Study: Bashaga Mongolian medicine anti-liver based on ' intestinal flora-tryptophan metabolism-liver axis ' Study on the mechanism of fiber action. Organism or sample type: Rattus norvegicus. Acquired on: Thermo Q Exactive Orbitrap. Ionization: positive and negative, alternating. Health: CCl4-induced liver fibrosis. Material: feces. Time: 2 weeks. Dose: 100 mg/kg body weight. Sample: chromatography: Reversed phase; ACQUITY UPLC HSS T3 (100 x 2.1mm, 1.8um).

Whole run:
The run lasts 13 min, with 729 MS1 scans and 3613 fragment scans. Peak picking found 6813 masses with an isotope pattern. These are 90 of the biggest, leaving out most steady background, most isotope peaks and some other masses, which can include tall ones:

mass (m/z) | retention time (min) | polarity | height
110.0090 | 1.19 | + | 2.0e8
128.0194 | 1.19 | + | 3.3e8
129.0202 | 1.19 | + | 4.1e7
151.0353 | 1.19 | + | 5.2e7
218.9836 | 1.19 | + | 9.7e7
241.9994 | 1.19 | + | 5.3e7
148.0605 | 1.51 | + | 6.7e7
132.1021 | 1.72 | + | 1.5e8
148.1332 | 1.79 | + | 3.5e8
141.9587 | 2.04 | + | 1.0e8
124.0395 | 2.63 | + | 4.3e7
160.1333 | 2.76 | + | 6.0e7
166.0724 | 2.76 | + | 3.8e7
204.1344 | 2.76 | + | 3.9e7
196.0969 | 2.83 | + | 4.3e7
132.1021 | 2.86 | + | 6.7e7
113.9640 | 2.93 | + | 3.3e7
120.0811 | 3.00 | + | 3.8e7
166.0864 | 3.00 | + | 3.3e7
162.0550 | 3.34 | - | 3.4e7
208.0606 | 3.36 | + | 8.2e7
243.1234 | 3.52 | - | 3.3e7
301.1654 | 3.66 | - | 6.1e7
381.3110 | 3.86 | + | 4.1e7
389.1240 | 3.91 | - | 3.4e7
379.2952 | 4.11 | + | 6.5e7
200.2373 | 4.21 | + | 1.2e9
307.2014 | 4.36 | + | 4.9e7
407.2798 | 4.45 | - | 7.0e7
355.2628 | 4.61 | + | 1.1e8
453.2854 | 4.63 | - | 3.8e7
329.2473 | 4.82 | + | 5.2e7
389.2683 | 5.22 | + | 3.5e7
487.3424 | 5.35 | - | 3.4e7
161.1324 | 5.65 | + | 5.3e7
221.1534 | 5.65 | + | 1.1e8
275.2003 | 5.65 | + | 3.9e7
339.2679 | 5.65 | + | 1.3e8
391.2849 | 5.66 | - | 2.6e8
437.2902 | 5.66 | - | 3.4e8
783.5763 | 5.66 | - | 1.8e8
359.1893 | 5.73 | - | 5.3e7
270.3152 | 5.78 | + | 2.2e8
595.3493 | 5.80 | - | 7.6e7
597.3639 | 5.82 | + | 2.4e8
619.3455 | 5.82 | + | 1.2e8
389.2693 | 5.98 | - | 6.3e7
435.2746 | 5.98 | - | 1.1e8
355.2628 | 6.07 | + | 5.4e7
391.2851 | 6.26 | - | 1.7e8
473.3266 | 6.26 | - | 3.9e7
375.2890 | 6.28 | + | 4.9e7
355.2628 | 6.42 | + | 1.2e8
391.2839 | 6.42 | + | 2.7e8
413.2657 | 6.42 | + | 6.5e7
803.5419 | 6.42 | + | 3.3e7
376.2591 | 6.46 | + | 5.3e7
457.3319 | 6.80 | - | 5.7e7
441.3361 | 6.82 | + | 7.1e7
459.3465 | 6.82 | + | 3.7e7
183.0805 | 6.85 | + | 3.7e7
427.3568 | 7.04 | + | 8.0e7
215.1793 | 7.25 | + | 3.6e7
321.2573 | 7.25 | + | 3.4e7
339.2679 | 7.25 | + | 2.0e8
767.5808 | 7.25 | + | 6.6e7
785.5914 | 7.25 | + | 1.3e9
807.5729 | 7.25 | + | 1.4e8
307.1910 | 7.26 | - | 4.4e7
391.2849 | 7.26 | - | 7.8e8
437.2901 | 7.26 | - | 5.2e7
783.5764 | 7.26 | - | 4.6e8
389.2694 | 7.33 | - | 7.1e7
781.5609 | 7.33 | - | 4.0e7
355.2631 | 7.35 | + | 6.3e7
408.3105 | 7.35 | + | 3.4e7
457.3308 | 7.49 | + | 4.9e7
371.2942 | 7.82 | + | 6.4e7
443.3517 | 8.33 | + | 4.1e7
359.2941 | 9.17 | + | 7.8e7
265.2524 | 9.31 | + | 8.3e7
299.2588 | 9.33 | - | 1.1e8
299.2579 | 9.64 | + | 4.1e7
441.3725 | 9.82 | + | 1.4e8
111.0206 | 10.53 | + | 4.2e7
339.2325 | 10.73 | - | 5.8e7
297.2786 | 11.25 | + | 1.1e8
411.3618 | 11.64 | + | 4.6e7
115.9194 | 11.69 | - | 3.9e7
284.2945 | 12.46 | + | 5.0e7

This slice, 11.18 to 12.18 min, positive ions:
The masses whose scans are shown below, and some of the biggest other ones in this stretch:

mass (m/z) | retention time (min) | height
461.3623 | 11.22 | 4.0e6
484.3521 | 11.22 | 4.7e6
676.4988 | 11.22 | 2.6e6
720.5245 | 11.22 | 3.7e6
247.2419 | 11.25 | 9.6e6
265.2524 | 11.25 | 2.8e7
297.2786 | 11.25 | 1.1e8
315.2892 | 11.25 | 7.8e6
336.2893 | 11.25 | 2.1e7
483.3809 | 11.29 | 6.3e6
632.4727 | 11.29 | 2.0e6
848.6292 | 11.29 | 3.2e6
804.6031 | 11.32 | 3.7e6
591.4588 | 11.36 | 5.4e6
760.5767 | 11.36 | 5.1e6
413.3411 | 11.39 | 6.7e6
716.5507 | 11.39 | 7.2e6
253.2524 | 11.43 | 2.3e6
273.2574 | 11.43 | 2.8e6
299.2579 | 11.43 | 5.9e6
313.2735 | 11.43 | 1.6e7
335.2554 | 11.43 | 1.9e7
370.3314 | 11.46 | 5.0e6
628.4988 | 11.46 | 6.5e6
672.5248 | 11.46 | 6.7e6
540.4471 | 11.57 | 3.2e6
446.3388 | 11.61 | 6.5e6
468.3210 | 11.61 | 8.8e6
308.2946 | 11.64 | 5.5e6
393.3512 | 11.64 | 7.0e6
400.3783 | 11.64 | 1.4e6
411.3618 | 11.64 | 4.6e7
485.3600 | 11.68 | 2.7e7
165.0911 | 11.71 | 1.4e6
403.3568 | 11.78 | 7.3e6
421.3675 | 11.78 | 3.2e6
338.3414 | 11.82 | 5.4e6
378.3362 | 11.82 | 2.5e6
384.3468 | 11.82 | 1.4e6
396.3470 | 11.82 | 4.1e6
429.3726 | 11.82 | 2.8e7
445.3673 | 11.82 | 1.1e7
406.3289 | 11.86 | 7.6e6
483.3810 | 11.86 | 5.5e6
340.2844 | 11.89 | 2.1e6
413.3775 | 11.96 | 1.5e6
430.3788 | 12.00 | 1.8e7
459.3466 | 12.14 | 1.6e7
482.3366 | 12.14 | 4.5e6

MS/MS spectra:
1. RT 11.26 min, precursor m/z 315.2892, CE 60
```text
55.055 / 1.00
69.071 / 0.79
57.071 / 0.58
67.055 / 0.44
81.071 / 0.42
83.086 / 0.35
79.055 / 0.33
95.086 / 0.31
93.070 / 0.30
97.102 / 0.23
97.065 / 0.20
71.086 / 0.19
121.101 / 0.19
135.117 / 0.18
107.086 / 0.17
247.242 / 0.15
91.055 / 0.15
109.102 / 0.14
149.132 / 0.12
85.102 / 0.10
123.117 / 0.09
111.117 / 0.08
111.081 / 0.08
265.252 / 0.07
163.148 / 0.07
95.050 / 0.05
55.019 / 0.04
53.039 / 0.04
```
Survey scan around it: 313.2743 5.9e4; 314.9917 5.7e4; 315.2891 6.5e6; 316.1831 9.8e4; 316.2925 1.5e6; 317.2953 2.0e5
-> Ion C19H39O3+, likely [M+H]+ of C19H38O3; structure open. Estimated probability 0.99. Likely class: Fatty Acyls.
Assigned peaks: 55.055 C4H7+ | 57.071 C4H9+ | 67.055 C5H7+ | 69.071 C5H9+ | 71.086 C5H11+ | 79.055 C6H7+ | 81.071 C6H9+ | 83.086 C6H11+ | 85.102 C6H13+ | 91.055 C7H7+ | 93.070 C7H9+ | 95.050 C6H7O+ | 95.086 C7H11+ | 97.065 C6H9O+ | 97.102 C7H13+ | 107.086 C8H11+ | 109.102 C8H13+ | 111.081 C7H11O+ | 111.117 C8H15+ | 121.101 C9H13+ | 123.117 C9H15+ | 135.117 C10H15+ | 149.132 C11H17+ | 163.148 C12H19+ | 247.242 C18H31+
Ranked candidates for C19H38O3 [M+H]+: methyl (9R)-9-hydroxyoctadecanoate, CCCCCCCCCC(O)CCCCCCCC(=O)OC 0.05 | methyl 11-hydroxyoctadecanoate, CCCCCCCC(O)CCCCCCCCCC(=O)OC 0.04 | methyl 10-hydroxyoctadecanoate, CCCCCCCCC(O)CCCCCCCCC(=O)OC 0.04 | methyl 8-hydroxyoctadecanoate, CCCCCCCCCCC(O)CCCCCCC(=O)OC 0.04 | none of these 0.83

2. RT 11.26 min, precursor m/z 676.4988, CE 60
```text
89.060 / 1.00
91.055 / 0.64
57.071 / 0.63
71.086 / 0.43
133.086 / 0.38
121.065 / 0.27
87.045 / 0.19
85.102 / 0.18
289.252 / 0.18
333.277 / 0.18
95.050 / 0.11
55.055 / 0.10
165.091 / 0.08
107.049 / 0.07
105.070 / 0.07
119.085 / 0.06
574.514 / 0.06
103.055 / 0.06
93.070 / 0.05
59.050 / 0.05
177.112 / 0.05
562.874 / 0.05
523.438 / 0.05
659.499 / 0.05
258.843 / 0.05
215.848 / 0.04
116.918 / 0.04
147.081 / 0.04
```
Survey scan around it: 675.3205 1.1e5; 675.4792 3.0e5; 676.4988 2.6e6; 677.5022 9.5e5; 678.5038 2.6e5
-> Ion C36H70NO10+, likely [M+NH4]+ of C36H66O10; structure open. Estimated probability 0.93. Likely class: Phenol ethers.
Assigned peaks: 55.055 C4H7+ | 57.071 C4H9+ | 59.050 C3H7O+ | 71.086 C5H11+ | 85.102 C6H13+ | 87.045 C4H7O2+ | 91.055 C7H7+ | 93.070 C7H9+ | 95.050 C6H7O+ | 103.055 C8H7+ | 105.070 C8H9+ | 107.049 C7H7O+ | 119.085 C9H11+ | 121.065 C8H9O+ | 147.081 C10H11O+ | 523.438 C32H59O5+
Ranked candidates for C36H66O10 [M+NH4]+: CCCCCCCCCCCCc1ccc(OCCOCCOCCOCCOCCOCCOCCOCCOCCO)cc1 0.47 | CCCCCCCCCCc1ccc(OCCCCOCCOCCOCCOCCOCCOCCOCCOCCO)cc1 (in silico) 0.03 | none of these 0.50

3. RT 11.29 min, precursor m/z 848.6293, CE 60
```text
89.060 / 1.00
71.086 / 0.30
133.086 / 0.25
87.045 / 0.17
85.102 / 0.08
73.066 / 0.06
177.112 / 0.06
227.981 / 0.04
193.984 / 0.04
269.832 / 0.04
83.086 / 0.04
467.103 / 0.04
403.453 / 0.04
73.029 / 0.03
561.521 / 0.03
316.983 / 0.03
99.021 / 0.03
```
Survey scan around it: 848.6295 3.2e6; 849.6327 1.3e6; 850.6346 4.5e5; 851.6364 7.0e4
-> Ion C42H90NO15+, likely [M+NH4]+ of C42H86O15; structure open. Estimated probability 0.92. Likely class: Organooxygen compounds.
Assigned peaks: 71.086 C5H11+ | 73.066 C4H9O+ | 85.102 C6H13+ | 87.045 C4H7O2+ | 89.060 C4H9O2+ | 133.086 C6H13O3+ | 177.112 C8H17O4+

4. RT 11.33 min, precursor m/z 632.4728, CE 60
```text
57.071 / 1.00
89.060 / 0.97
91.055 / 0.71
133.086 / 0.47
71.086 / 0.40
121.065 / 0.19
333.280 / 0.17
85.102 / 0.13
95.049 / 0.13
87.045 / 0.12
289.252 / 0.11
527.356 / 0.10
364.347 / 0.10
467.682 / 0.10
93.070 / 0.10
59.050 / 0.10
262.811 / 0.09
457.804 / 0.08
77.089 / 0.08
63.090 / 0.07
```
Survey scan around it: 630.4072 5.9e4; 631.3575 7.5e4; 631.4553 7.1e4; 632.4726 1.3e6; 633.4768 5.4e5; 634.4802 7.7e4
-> Ion C34H66NO9+, likely [M+NH4]+ of C34H62O9; structure open. Estimated probability 0.93. Likely class: Phenol ethers.
Assigned peaks: 57.071 C4H9+ | 59.050 C3H7O+ | 71.086 C5H11+ | 85.102 C6H13+ | 87.045 C4H7O2+ | 91.055 C7H7+ | 93.070 C7H9+ | 95.049 C6H7O+ | 121.065 C8H9O+ | 333.280 C22H37O2+
Ranked candidates for C34H62O9 [M+NH4]+: CCCCCCCCCCCCc1ccc(OCCOCCOCCOCCOCCOCCOCCOCCO)cc1 (in silico) 0.15 | CCCCCCCCCCc1ccc(OCCCCOCCOCCOCCOCCOCCOCCOCCO)cc1 (in silico) 0.03 | none of these 0.82

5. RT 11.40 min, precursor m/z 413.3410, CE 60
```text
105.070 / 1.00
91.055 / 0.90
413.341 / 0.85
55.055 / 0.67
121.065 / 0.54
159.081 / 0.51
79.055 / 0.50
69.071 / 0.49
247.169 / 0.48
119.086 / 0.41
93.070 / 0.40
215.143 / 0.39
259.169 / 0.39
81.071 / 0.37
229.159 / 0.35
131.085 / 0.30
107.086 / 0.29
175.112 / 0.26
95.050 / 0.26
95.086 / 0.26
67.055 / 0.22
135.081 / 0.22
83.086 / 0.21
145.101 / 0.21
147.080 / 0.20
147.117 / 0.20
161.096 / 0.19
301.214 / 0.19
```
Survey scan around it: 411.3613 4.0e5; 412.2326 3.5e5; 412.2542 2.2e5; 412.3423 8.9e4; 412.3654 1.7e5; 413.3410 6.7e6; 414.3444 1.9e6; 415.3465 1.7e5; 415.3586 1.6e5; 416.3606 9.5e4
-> Composition C28H45O2+; not identified further. Estimated probability 0.98.
Assigned peaks: 55.055 C4H7+ | 67.055 C5H7+ | 69.071 C5H9+ | 79.055 C6H7+ | 81.071 C6H9+ | 83.086 C6H11+ | 91.055 C7H7+ | 93.070 C7H9+ | 95.050 C6H7O+ | 95.086 C7H11+ | 105.070 C8H9+ | 107.086 C8H11+ | 119.086 C9H11+ | 121.065 C8H9O+ | 131.085 C10H11+ | 135.081 C9H11O+ | 145.101 C11H13+ | 147.117 C11H15+ | 159.081 C11H11O+ | 161.096 C11H13O+ | 175.112 C12H15O+ | 229.159 C16H21O+ | 413.341 C28H45O2+ (precursor)

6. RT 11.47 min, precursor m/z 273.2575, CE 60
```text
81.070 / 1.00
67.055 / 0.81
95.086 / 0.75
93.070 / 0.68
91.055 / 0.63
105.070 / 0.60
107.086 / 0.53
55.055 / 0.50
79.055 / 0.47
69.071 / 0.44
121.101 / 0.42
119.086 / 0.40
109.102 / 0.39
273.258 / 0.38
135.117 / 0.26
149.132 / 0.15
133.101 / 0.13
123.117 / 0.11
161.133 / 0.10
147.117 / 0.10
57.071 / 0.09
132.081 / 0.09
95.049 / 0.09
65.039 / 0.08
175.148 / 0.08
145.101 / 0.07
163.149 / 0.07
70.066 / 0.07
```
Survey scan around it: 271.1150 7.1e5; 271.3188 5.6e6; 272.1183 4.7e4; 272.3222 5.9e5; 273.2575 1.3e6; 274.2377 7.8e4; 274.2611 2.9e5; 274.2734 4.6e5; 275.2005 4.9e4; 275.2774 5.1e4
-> Composition C20H33+; not identified further. Estimated probability 1.00.
Assigned peaks: 55.055 C4H7+ | 57.071 C4H9+ | 65.039 C5H5+ | 67.055 C5H7+ | 69.071 C5H9+ | 79.055 C6H7+ | 81.070 C6H9+ | 91.055 C7H7+ | 93.070 C7H9+ | 95.086 C7H11+ | 105.070 C8H9+ | 107.086 C8H11+ | 109.102 C8H13+ | 119.086 C9H11+ | 121.101 C9H13+ | 123.117 C9H15+ | 133.101 C10H13+ | 135.117 C10H15+ | 147.117 C11H15+ | 149.132 C11H17+ | 161.133 C12H17+ | 163.149 C12H19+ | 273.258 C20H33+ (precursor)

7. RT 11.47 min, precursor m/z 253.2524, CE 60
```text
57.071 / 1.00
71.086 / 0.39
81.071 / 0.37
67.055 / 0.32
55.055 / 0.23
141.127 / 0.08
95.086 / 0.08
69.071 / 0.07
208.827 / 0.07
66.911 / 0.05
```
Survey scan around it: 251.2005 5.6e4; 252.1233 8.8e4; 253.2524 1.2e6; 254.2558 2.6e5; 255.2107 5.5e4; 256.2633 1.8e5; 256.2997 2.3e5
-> Composition C17H33O+; not identified further. Estimated probability 1.00.
Assigned peaks: 55.055 C4H7+ | 57.071 C4H9+ | 67.055 C5H7+ | 69.071 C5H9+ | 71.086 C5H11+ | 81.071 C6H9+ | 95.086 C7H11+ | 141.127 C9H17O+

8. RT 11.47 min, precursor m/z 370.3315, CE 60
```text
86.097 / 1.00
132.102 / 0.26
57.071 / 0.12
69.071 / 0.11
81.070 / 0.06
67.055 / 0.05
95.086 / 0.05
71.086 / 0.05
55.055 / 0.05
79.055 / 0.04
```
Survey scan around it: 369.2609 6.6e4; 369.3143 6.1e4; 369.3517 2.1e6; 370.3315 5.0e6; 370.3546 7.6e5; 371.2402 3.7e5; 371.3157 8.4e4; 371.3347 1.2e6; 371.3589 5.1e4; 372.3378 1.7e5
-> Ion C22H44NO3+, likely [M+H]+ of C22H43NO3; structure open. Estimated probability 0.98. Likely class: Carboxylic acids and derivatives.
Assigned peaks: 55.055 C4H7+ | 57.071 C4H9+ | 67.055 C5H7+ | 69.071 C5H9+ | 71.086 C5H11+ | 81.070 C6H9+ | 86.097 C5H12N+ | 95.086 C7H11+ | 132.102 C6H14NO2+

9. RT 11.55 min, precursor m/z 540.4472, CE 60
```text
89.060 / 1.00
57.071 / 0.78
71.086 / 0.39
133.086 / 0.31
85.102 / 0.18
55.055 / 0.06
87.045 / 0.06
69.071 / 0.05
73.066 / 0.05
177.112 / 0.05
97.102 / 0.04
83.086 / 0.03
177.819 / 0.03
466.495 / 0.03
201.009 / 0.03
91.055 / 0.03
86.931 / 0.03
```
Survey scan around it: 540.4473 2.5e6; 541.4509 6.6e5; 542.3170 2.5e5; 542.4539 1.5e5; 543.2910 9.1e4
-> Ion C28H62NO8+, likely [M+NH4]+ of C28H58O8; structure open. Estimated probability 0.97. Likely class: Organooxygen compounds.
Assigned peaks: 55.055 C4H7+ | 57.071 C4H9+ | 69.071 C5H9+ | 71.086 C5H11+ | 73.066 C4H9O+ | 85.102 C6H13+ | 87.045 C4H7O2+
Ranked candidates for C28H58O8 [M+NH4]+: CCCCCCCCCCCCCCOCCOCCOCCOCCOCCOCCOCCO 0.48 | none of these 0.52

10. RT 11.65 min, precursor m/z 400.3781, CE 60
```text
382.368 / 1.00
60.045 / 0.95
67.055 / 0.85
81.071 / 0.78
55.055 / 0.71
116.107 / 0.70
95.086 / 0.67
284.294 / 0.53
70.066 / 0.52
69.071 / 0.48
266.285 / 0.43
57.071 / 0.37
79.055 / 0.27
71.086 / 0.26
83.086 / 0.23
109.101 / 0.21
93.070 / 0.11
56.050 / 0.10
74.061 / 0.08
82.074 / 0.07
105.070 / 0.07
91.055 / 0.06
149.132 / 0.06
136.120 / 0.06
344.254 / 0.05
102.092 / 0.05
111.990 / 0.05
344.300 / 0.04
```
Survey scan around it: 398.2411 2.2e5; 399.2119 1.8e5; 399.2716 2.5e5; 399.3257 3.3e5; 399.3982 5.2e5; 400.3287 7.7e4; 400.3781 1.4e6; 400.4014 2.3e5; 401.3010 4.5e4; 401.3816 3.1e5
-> Composition C24H50NO3+; not identified further. Estimated probability 1.00. Likely class: Sphingolipids.
Assigned peaks: 55.055 C4H7+ | 56.050 C3H6N+ | 57.071 C4H9+ | 60.045 C2H6NO+ | 67.055 C5H7+ | 69.071 C5H9+ | 70.066 C4H8N+ | 71.086 C5H11+ | 74.061 C3H8NO+ | 79.055 C6H7+ | 81.071 C6H9+ | 83.086 C6H11+ | 91.055 C7H7+ | 93.070 C7H9+ | 95.086 C7H11+ | 102.092 C5H12NO+ | 105.070 C8H9+ | 109.101 C8H13+ | 116.107 C6H14NO+ | 149.132 C11H17+ | 266.285 C18H36N+

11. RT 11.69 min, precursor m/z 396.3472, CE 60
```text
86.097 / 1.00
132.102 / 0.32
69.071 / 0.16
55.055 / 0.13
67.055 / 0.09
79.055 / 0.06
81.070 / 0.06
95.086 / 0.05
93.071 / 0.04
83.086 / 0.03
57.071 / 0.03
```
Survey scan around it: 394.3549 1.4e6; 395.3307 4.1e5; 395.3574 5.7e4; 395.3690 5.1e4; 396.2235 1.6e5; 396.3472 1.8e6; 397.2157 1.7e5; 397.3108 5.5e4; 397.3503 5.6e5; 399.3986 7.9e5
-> Ion C24H46NO3+, likely [M+H]+ of C24H45NO3; structure open. Estimated probability 0.96. Likely class: Carboxylic acids and derivatives.
Assigned peaks: 55.055 C4H7+ | 67.055 C5H7+ | 69.071 C5H9+ | 79.055 C6H7+ | 81.070 C6H9+ | 86.097 C5H12N+ | 95.086 C7H11+ | 132.102 C6H14NO2+

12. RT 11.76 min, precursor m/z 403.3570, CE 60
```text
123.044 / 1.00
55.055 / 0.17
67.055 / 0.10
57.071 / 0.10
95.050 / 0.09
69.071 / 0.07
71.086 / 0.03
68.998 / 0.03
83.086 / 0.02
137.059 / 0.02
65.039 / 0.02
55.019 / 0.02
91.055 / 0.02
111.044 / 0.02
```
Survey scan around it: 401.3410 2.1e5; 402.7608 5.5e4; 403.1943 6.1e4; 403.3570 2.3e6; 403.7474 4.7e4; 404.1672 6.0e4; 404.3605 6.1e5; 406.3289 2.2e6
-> Composition C27H47O2+; not identified further. Estimated probability 1.00.
Assigned peaks: 55.055 C4H7+ | 57.071 C4H9+ | 67.055 C5H7+ | 69.071 C5H9+ | 95.050 C6H7O+ | 123.044 C7H7O2+
Ranked candidates for C27H46O2 [M+H]+: 2-henicos-1-enylbenzene-1,3-diol, CCCCCCCCCCCCCCCCCCCC=Cc1c(O)cccc1O 0.14 | CCCCCCCCCCCCCCCCCCCCCC1=CC(=O)C=CC1=O (in silico) 0.05 | none of these 0.81

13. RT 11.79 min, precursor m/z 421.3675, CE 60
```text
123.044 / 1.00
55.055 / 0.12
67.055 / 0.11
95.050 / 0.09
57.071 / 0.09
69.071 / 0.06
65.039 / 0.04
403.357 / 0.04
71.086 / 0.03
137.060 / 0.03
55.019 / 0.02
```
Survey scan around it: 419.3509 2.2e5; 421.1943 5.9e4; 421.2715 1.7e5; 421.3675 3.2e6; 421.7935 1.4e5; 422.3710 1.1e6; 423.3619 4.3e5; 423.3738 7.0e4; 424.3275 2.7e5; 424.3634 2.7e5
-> Ion C27H49O3+, likely [M+H]+ of C27H48O3; structure open. Estimated probability 0.98.
Assigned peaks: 55.055 C4H7+ | 57.071 C4H9+ | 67.055 C5H7+ | 69.071 C5H9+ | 95.050 C6H7O+ | 123.044 C7H7O2+
Ranked candidates for C27H48O3 [M+H]+: 5-(2-hydroxyhenicosyl)benzene-1,3-diol, CCCCCCCCCCCCCCCCCCCC(O)Cc1cc(O)cc(O)c1 (in silico) 0.14 | (2,4-didecoxyphenyl)methanol, CCCCCCCCCCOc1ccc(CO)c(OCCCCCCCCCC)c1 0.04 | CCCCCCC(O)CCCCCCCCCCCCCCc1cc(O)cc(O)c1 (in silico) 0.03 | none of these 0.79

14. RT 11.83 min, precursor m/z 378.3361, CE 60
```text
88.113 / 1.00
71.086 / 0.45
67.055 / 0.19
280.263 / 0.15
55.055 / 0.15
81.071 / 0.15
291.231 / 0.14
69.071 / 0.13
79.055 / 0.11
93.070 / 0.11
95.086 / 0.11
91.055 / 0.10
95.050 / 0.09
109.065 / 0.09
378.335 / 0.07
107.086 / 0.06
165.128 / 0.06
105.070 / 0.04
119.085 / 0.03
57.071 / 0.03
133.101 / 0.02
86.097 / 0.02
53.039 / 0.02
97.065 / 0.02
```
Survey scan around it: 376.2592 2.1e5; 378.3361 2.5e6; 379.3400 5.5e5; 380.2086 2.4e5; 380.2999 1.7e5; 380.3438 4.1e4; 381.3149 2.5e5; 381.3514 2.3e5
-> Ion C24H44NO2+, likely [M+H]+ of C24H43NO2; structure open. Estimated probability 0.86. Likely class: Fatty Acyls.
Assigned peaks: 55.055 C4H7+ | 67.055 C5H7+ | 69.071 C5H9+ | 71.086 C5H11+ | 79.055 C6H7+ | 81.071 C6H9+ | 88.113 C5H14N+ | 91.055 C7H7+ | 93.070 C7H9+ | 95.050 C6H7O+ | 95.086 C7H11+ | 107.086 C8H11+ | 109.065 C7H9O+ | 165.128 C11H17O+ | 378.335 C24H44NO2+ (precursor)

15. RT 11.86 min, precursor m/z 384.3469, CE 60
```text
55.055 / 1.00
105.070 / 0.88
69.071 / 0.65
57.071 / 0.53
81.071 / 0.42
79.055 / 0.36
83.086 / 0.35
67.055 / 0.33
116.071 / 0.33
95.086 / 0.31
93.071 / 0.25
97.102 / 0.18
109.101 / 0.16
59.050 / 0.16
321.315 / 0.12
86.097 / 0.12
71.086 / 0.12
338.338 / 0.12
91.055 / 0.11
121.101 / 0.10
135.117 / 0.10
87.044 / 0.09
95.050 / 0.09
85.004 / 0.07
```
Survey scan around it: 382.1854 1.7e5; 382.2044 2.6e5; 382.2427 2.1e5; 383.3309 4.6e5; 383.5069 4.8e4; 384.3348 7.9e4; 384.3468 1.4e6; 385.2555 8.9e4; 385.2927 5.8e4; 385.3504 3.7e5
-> Composition C23H46NO3+; not identified further. Estimated probability 1.00.
Assigned peaks: 55.055 C4H7+ | 57.071 C4H9+ | 59.050 C3H7O+ | 67.055 C5H7+ | 69.071 C5H9+ | 71.086 C5H11+ | 79.055 C6H7+ | 81.071 C6H9+ | 83.086 C6H11+ | 86.097 C5H12N+ | 87.044 C4H7O2+ | 91.055 C7H7+ | 93.071 C7H9+ | 95.050 C6H7O+ | 95.086 C7H11+ | 97.102 C7H13+ | 105.070 C8H9+ | 109.101 C8H13+ | 116.071 C5H10NO2+ | 121.101 C9H13+ | 135.117 C10H15+

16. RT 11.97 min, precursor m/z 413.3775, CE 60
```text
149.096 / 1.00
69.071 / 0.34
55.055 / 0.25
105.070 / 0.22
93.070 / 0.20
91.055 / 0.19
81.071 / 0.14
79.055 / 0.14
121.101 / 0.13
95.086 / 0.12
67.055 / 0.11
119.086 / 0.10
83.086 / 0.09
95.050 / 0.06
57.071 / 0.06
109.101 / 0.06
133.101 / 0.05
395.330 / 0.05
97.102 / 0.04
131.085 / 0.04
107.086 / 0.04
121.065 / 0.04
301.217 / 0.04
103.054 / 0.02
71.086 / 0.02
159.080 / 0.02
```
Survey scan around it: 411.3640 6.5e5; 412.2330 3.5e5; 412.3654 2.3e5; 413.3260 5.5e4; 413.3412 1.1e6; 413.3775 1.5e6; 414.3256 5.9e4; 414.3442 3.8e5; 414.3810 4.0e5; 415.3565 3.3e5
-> Ion formula probably C29H49O+. Estimated probability 0.56.
Assigned peaks: 55.055 C4H7+ | 57.071 C4H9+ | 67.055 C5H7+ | 69.071 C5H9+ | 79.055 C6H7+ | 81.071 C6H9+ | 83.086 C6H11+ | 91.055 C7H7+ | 93.070 C7H9+ | 95.050 C6H7O+ | 95.086 C7H11+ | 97.102 C7H13+ | 105.070 C8H9+ | 109.101 C8H13+ | 119.086 C9H11+ | 121.101 C9H13+ | 131.085 C10H11+ | 133.101 C10H13+ | 149.096 C10H13O+
Ranked candidates for C29H48O [M+H]+: 2,5,7,8-tetramethyl-2-(4,8,12-trimethyltridecyl)chromene, Cc1cc(C)c2c(c1C)OC(C)(CCCC(C)CCCC(C)CCCC(C)C)C=C2 (in silico) 0.10 | C=Cc1cc(C)c2c(c1)CCC(C)(CCCC(C)CCCC(C)CCCC(C)C)O2 0.03 | Cc1c(C)c(C)c2c(c1C)CC=C(CCCC(C)CCCC(C)CCCC(C)C)O2 0.03 | none of these 0.84

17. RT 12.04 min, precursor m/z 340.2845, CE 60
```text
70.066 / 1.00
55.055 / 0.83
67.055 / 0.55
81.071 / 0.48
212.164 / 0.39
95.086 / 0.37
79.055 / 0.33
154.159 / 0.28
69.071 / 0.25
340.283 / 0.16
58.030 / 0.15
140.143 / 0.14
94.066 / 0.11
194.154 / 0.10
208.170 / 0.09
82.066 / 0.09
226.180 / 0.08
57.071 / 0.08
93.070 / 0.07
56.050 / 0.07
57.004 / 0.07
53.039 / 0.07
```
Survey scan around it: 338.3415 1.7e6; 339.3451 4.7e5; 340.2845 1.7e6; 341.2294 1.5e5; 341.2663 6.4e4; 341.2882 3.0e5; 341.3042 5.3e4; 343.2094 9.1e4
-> Composition C20H38NO3+; not identified further. Estimated probability 0.99.
Assigned peaks: 53.039 C4H5+ | 55.055 C4H7+ | 56.050 C3H6N+ | 57.071 C4H9+ | 58.030 C2H4NO+ | 67.055 C5H7+ | 69.071 C5H9+ | 70.066 C4H8N+ | 79.055 C6H7+ | 81.071 C6H9+ | 82.066 C5H8N+ | 93.070 C7H9+ | 94.066 C6H8N+ | 95.086 C7H11+ | 140.143 C9H18N+ | 154.159 C10H20N+ | 194.154 C12H20NO+ | 208.170 C13H22NO+ | 226.180 C13H24NO2+ | 340.283 C20H38NO3+ (precursor)

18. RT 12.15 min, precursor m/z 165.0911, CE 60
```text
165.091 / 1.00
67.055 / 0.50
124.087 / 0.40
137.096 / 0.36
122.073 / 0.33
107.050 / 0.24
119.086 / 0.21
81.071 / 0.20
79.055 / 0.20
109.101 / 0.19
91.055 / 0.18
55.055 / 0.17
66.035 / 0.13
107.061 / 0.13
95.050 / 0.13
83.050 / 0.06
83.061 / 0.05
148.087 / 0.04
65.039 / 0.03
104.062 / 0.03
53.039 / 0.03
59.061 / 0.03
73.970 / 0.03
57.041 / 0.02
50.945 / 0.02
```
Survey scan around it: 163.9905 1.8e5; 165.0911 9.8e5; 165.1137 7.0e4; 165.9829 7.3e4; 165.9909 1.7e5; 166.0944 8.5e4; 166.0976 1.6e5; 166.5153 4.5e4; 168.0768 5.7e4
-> Composition C10H13O2+; not identified further. Estimated probability 1.00.
Assigned peaks: 53.039 C4H5+ | 55.055 C4H7+ | 65.039 C5H5+ | 67.055 C5H7+ | 79.055 C6H7+ | 81.071 C6H9+ | 83.050 C5H7O+ | 91.055 C7H7+ | 95.050 C6H7O+ | 107.050 C7H7O+ | 109.101 C8H13+ | 119.086 C9H11+ | 122.073 C8H10O+• | 137.096 C9H13O+ | 165.091 C10H13O2+ (precursor)
Ranked candidates for C10H12O2 [M+H]+: Duroquinone, CC1=C(C)C(=O)C(C)=C(C)C1=O 0.30 | none of these 0.70

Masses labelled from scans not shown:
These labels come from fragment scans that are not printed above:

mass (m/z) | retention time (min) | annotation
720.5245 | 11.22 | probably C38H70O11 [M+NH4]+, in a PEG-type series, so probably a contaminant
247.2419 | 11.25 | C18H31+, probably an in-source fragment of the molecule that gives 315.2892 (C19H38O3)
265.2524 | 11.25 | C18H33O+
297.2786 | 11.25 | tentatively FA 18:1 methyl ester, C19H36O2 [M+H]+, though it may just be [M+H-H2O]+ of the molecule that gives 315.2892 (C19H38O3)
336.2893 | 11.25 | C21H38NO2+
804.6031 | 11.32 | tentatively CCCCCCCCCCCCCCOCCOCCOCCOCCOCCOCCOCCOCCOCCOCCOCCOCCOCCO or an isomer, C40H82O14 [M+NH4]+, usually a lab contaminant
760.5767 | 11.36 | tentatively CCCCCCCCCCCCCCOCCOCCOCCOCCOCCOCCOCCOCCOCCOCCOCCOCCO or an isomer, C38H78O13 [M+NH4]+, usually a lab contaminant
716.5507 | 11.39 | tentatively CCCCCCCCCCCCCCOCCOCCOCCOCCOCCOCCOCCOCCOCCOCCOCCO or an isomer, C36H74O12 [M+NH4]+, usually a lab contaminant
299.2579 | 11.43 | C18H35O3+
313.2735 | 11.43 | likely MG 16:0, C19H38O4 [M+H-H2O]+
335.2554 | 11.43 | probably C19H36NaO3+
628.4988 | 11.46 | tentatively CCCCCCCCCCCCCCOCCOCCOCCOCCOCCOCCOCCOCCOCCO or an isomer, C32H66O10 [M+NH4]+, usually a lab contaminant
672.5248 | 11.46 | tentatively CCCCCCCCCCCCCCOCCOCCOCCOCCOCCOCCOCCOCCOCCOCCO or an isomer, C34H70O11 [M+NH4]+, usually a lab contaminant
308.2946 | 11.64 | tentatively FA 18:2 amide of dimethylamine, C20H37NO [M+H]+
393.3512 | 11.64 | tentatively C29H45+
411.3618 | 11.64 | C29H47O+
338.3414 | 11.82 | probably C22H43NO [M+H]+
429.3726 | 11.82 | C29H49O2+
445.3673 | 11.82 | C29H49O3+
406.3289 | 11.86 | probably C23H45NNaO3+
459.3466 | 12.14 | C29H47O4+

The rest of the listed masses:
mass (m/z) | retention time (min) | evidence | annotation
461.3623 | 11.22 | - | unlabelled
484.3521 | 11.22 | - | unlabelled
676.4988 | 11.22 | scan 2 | probably C36H66O10 [M+NH4]+, in a PEG-type series, so probably a contaminant
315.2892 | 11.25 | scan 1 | probably C19H38O3 [M+H]+
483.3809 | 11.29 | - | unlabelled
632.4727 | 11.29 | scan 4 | probably C34H62O9 [M+NH4]+, in a PEG-type series, so probably a contaminant
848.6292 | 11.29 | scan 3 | probably C42H86O15 [M+NH4]+, in a PEG-type series, so probably a contaminant
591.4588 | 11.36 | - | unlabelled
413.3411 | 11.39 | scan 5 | C28H45O2+
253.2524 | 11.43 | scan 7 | C17H33O+
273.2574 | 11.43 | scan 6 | C20H33+
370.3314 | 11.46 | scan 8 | probably C22H43NO3 [M+H]+
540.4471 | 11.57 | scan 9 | probably C28H58O8 [M+NH4]+, in a PEG-type series, so probably a contaminant
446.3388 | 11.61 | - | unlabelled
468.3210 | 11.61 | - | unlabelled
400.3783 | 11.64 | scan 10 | C24H50NO3+
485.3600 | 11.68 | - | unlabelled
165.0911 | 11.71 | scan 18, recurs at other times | C10H13O2+ (perhaps background, or a peak's tail)
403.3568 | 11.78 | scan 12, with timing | probably [M+H-H2O]+ of the molecule that gives 421.3675 (C27H48O3)
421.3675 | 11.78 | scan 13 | probably C27H48O3 [M+H]+
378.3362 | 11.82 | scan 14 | probably C24H43NO2 [M+H]+
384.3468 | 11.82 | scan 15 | C23H46NO3+
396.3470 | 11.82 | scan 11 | probably C24H45NO3 [M+H]+
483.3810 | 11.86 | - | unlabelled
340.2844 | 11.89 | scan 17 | C20H38NO3+
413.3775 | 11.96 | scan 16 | tentatively C29H49O+
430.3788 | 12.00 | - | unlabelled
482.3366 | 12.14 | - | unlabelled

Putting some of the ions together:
- At 11.25 min, 2 masses probably come from one molecule, C19H38O3: 315.2892 [M+H]+ and 247.2419 fragment.
- At 11.78 min, 2 masses probably come from one molecule, C27H48O3: 421.3675 [M+H]+ and 403.3568 [M+H-H2O]+.